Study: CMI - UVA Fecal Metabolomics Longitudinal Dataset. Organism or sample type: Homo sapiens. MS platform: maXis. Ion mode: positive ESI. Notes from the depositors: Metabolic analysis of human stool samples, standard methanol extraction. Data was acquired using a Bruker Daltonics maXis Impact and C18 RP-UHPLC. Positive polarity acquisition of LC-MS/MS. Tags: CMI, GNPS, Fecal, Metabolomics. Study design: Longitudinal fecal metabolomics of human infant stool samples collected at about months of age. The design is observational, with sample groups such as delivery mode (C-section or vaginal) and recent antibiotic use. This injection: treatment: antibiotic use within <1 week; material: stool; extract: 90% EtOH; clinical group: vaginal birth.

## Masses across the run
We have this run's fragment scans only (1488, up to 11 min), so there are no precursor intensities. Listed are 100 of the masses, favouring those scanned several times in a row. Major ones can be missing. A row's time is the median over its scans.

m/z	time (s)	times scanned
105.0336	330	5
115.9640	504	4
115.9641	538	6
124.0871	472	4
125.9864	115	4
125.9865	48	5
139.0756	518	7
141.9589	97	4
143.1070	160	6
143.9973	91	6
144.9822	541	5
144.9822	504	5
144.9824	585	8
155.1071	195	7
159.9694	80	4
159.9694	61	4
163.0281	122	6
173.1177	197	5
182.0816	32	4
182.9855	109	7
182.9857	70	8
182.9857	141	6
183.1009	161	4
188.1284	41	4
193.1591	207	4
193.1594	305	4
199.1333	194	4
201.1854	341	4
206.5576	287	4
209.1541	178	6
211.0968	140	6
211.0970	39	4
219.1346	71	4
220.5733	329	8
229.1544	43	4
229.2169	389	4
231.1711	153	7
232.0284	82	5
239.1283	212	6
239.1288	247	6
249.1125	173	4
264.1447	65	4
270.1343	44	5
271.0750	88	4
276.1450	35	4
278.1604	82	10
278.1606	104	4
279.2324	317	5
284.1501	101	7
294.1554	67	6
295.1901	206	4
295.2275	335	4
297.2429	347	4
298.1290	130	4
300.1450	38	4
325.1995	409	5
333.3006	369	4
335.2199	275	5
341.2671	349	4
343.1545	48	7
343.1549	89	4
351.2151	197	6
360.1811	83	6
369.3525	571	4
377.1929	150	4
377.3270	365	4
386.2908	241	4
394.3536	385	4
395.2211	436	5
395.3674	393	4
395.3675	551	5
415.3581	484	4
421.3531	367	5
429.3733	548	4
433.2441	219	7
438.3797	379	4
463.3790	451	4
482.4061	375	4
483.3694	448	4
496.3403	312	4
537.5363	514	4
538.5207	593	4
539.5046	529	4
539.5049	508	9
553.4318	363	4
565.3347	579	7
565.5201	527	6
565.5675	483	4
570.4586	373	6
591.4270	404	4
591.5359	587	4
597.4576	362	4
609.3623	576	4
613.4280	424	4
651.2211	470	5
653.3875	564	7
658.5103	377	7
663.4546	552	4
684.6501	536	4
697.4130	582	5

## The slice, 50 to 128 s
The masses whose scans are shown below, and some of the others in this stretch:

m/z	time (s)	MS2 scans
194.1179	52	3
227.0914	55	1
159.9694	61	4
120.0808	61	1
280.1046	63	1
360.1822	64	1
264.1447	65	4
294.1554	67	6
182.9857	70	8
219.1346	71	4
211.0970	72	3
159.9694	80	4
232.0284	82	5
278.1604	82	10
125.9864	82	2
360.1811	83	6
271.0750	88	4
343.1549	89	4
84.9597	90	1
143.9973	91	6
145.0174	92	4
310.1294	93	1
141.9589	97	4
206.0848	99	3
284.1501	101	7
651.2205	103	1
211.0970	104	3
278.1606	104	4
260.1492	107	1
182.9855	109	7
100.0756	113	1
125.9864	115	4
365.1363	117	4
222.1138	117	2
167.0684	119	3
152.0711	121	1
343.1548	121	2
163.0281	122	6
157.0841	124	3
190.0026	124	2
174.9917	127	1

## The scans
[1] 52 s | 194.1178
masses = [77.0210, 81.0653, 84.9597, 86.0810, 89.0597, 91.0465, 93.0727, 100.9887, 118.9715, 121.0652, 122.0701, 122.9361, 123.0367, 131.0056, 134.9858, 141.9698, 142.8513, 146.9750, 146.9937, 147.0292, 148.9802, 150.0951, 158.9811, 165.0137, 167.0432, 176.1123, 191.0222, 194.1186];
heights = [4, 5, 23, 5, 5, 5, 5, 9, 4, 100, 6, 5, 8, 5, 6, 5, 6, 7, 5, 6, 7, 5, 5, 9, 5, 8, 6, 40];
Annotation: Ion formula C11H16NO2+; adduct and structure open.
Assigned peaks:
  121.0652 = C8H9O+ (loss of C3H7NO)
  194.1186 = precursor

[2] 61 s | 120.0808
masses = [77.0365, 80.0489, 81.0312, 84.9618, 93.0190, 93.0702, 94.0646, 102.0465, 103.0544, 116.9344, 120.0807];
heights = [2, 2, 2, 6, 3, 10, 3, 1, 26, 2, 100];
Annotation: Ion formula C8H10N+; adduct and structure open.
Assigned peaks:
  80.0489 = C5H6N+ (loss of C3H4)
  93.0702 = C7H9+ (loss of HCN)
  94.0646 = C6H8N+ (loss of C2H2)
  103.0544 = C8H7+ (loss of NH3)
  120.0807 = precursor

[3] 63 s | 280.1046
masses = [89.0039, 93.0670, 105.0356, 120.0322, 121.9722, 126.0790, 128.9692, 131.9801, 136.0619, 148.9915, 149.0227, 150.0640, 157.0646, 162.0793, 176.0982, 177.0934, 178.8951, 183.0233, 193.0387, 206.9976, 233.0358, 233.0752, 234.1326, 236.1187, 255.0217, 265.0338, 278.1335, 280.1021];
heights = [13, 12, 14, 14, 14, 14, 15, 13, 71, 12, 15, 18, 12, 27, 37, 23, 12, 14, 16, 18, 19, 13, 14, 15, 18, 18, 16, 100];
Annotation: Small ions: 157.0646 C11H9O+, 136.0619 C5H6N5+. Possible markers: 136.0619 (protonated adenine). No confident formula. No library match.

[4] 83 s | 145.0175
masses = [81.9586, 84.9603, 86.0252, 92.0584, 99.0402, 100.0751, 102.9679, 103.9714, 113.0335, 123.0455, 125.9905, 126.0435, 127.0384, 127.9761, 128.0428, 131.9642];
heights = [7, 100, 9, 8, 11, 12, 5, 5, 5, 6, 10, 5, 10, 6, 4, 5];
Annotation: Reads as inorganic or metal-containing ion.

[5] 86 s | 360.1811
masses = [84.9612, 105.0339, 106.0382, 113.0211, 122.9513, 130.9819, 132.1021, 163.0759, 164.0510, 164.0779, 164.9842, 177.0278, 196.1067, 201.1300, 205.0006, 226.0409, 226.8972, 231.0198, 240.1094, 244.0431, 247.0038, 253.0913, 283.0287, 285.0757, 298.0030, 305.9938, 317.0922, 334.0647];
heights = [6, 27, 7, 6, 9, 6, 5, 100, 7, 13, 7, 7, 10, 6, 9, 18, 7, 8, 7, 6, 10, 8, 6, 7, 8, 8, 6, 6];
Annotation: Ion formula C20H26NO5+; adduct and structure open.
Assigned peaks:
  105.0339 = C7H5O+
  132.1021 = C6H14NO2+
  163.0759 = C10H11O2+

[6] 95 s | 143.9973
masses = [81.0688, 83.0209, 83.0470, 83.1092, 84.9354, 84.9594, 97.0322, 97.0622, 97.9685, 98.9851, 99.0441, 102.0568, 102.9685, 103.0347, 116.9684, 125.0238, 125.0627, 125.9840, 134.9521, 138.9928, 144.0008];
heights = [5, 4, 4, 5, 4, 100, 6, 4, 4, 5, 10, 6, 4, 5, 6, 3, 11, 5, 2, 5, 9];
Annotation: Probably not a sample metabolite as such: calcium adduct ion, CaC3H6NO3+.

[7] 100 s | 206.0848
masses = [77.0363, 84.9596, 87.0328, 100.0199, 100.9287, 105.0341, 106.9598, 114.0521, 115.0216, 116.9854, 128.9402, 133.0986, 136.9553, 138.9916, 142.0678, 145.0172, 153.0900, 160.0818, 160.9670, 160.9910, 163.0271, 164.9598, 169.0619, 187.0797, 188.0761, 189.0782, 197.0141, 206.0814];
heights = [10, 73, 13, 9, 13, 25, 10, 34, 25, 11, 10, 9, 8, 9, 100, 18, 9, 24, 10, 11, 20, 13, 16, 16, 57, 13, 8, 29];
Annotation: Likely formula C8H15NO3S ([M+H]+, ion C8H16NO3S+).

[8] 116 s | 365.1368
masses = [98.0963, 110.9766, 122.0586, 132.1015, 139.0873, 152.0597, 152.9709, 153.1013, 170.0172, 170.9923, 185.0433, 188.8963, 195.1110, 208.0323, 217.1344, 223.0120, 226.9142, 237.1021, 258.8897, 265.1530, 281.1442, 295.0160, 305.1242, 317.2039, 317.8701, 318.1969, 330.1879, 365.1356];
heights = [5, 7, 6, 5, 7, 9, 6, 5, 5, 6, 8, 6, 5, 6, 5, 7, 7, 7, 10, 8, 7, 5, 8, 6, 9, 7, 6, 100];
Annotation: Ion formula C20H22NaO5+; adduct and structure open. This ion alone may not settle the call.

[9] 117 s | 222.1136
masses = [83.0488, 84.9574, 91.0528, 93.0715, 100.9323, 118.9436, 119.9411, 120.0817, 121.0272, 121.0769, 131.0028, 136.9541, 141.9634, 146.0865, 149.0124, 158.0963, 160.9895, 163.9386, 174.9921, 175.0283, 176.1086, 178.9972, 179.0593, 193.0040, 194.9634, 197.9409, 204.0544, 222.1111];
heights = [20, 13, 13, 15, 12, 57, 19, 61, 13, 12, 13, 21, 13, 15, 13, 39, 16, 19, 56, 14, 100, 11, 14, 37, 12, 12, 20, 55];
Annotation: Precursor loses CH2O2 to 176.1086, CH2O2 + H2O to 158.0963, C5H7NO3 to 93.0715. Small ions: 158.0963 C11H12N+, 83.0488 C5H7O+. No confident formula. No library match.

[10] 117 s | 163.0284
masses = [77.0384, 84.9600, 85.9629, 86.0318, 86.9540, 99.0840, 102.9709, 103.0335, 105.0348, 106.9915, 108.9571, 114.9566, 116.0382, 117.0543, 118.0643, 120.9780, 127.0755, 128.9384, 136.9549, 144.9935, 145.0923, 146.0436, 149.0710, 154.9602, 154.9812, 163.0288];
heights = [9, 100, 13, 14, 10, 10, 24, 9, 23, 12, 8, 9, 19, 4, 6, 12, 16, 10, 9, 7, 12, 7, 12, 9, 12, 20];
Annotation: Reads as inorganic or metal-containing ion. This scan alone may not settle the call.

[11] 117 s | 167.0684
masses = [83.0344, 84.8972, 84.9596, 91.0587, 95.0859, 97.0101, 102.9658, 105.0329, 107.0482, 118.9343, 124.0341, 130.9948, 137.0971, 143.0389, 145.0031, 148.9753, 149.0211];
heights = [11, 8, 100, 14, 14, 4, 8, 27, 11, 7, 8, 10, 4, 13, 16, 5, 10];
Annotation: Precursor loses C2H4O2 to 107.0482. Small ions: 95.0859 C7H11+. No confident formula. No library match.

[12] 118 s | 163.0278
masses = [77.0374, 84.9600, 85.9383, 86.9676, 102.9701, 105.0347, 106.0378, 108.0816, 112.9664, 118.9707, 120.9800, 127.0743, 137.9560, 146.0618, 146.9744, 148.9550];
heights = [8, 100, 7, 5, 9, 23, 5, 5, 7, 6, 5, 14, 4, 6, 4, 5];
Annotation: Reads as inorganic or metal-containing ion.

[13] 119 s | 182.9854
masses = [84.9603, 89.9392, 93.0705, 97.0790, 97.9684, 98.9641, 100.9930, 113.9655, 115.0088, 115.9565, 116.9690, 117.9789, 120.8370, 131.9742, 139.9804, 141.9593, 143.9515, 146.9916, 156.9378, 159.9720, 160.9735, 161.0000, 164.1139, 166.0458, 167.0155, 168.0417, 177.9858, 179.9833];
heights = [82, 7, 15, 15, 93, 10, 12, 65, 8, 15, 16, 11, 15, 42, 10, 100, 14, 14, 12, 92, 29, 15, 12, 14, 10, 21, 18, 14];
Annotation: Reads as inorganic or metal-containing ion.

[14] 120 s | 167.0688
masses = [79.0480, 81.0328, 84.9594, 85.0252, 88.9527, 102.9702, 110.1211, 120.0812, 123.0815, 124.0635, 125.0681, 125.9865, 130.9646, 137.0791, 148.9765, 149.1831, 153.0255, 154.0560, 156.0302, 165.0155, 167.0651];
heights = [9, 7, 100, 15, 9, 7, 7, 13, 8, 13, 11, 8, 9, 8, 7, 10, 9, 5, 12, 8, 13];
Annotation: Precursor loses HNCO to 124.0635. No confident formula. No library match.

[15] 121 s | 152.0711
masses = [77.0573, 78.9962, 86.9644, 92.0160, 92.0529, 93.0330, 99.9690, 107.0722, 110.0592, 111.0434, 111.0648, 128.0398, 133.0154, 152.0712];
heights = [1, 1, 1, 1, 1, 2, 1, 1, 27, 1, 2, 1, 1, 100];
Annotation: Best ion formula, uncertain: C8H10NO2+. This spectrum alone may not be enough to confirm it.
Ranked candidates for C8H9NO2 [M+H]+:
  Acetaminophen, CC(=O)Nc1ccc(O)cc1, p=0.27
  2-Acetamidophenol, CC(=O)Nc1ccccc1O, p=0.11
  none of these, p=0.62
Assigned peaks:
  93.0330 = C6H5O+ (loss of C2H5NO)
  110.0592 = C6H8NO+ (loss of C2H2O)
  152.0712 = precursor

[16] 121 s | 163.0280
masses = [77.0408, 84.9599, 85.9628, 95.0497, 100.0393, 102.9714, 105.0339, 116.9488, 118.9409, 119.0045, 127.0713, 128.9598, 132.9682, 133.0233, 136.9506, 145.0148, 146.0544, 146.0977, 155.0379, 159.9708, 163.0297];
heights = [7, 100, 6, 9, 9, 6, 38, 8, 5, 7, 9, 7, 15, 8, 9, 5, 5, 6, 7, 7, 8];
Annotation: Reads as inorganic or metal-containing ion.

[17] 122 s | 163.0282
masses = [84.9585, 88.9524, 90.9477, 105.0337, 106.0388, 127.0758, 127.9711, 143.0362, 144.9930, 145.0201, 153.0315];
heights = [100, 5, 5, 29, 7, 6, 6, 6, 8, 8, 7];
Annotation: Reads as inorganic or metal-containing ion.

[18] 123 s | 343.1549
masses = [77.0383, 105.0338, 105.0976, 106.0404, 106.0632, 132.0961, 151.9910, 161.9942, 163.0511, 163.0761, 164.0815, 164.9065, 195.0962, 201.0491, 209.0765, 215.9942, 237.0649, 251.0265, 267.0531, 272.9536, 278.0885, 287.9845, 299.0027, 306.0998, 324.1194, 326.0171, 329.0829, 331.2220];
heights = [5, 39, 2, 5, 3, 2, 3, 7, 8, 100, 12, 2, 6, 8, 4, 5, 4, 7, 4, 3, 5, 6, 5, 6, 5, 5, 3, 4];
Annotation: Tentatively Di(propylene glycol) dibenzoate, CC(COCC(C)OC(=O)c1ccccc1)OC(=O)c1ccccc1 or a related isomer (C20H22O5, [M+H]+). This scan alone may not settle the call.
Ranked candidates for C20H22O5 [M+H]+:
  Di(propylene glycol) dibenzoate, CC(COCC(C)OC(=O)c1ccccc1)OC(=O)c1ccccc1, p=0.39
  2-(2-benzoyloxypropoxy)propyl benzoate, CC(COC(=O)c1ccccc1)OCC(C)OC(=O)c1ccccc1, p=0.09
  3-(2-benzoyloxypropoxy)propyl benzoate, CC(COCCCOC(=O)c1ccccc1)OC(=O)c1ccccc1, p=0.08
  3-(3-benzoyloxypropoxy)propyl benzoate, O=C(OCCCOCCCOC(=O)c1ccccc1)c1ccccc1, p=0.06
  none of these, p=0.38
Assigned peaks:
  77.0383 = C6H5+
  105.0338 = C7H5O+
  163.0761 = C10H11O2+

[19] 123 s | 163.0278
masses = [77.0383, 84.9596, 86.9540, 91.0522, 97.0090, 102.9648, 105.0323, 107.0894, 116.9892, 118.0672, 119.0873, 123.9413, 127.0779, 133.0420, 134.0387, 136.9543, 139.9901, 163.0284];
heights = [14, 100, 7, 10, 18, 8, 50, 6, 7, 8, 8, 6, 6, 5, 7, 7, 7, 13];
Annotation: Reads as inorganic or metal-containing ion. This scan alone may not settle the call.

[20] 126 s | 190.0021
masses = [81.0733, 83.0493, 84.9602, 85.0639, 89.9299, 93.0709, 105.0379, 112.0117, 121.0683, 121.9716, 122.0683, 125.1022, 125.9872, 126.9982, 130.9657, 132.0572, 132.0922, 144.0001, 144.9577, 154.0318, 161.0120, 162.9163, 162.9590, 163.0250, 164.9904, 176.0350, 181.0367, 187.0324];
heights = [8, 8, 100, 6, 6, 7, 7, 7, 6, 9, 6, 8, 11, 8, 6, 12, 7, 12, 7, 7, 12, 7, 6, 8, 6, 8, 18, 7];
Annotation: Reads as inorganic or metal-containing ion. This scan alone may not settle the call.

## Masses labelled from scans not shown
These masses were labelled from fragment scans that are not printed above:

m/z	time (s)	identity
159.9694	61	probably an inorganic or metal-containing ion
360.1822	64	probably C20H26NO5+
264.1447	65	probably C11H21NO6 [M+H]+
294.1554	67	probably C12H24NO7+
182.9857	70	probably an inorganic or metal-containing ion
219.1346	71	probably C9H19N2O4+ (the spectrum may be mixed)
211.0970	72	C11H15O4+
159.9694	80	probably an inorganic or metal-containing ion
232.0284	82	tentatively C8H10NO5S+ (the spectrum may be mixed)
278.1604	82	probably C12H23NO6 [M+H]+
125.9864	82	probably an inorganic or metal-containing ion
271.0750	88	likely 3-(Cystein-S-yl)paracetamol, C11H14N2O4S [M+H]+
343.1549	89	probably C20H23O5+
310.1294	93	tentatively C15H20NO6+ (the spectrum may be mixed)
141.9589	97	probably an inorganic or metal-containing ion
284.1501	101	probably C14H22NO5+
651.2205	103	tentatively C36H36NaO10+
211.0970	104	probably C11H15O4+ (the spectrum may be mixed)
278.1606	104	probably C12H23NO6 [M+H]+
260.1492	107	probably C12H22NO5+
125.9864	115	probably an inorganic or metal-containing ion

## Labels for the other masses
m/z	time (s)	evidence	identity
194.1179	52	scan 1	C11H16NO2+
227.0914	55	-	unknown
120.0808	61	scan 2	C8H10N+
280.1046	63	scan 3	unknown
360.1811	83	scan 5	C20H26NO5+
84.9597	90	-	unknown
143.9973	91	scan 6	probably a calcium adduct ion
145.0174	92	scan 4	probably an inorganic or metal-containing ion
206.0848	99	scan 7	probably C8H15NO3S [M+H]+
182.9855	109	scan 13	probably an inorganic or metal-containing ion
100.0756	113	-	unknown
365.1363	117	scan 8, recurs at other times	probably C20H22NaO5+ (perhaps background, or a peak's tail)
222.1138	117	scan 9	unknown
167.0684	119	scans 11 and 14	unknown
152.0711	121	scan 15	tentatively C8H10NO2+
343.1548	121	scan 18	tentatively Di(propylene glycol) dibenzoate or an isomer, C20H22O5 [M+H]+, usually a lab contaminant
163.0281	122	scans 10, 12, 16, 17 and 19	probably an inorganic or metal-containing ion
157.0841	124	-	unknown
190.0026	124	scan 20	probably an inorganic or metal-containing ion
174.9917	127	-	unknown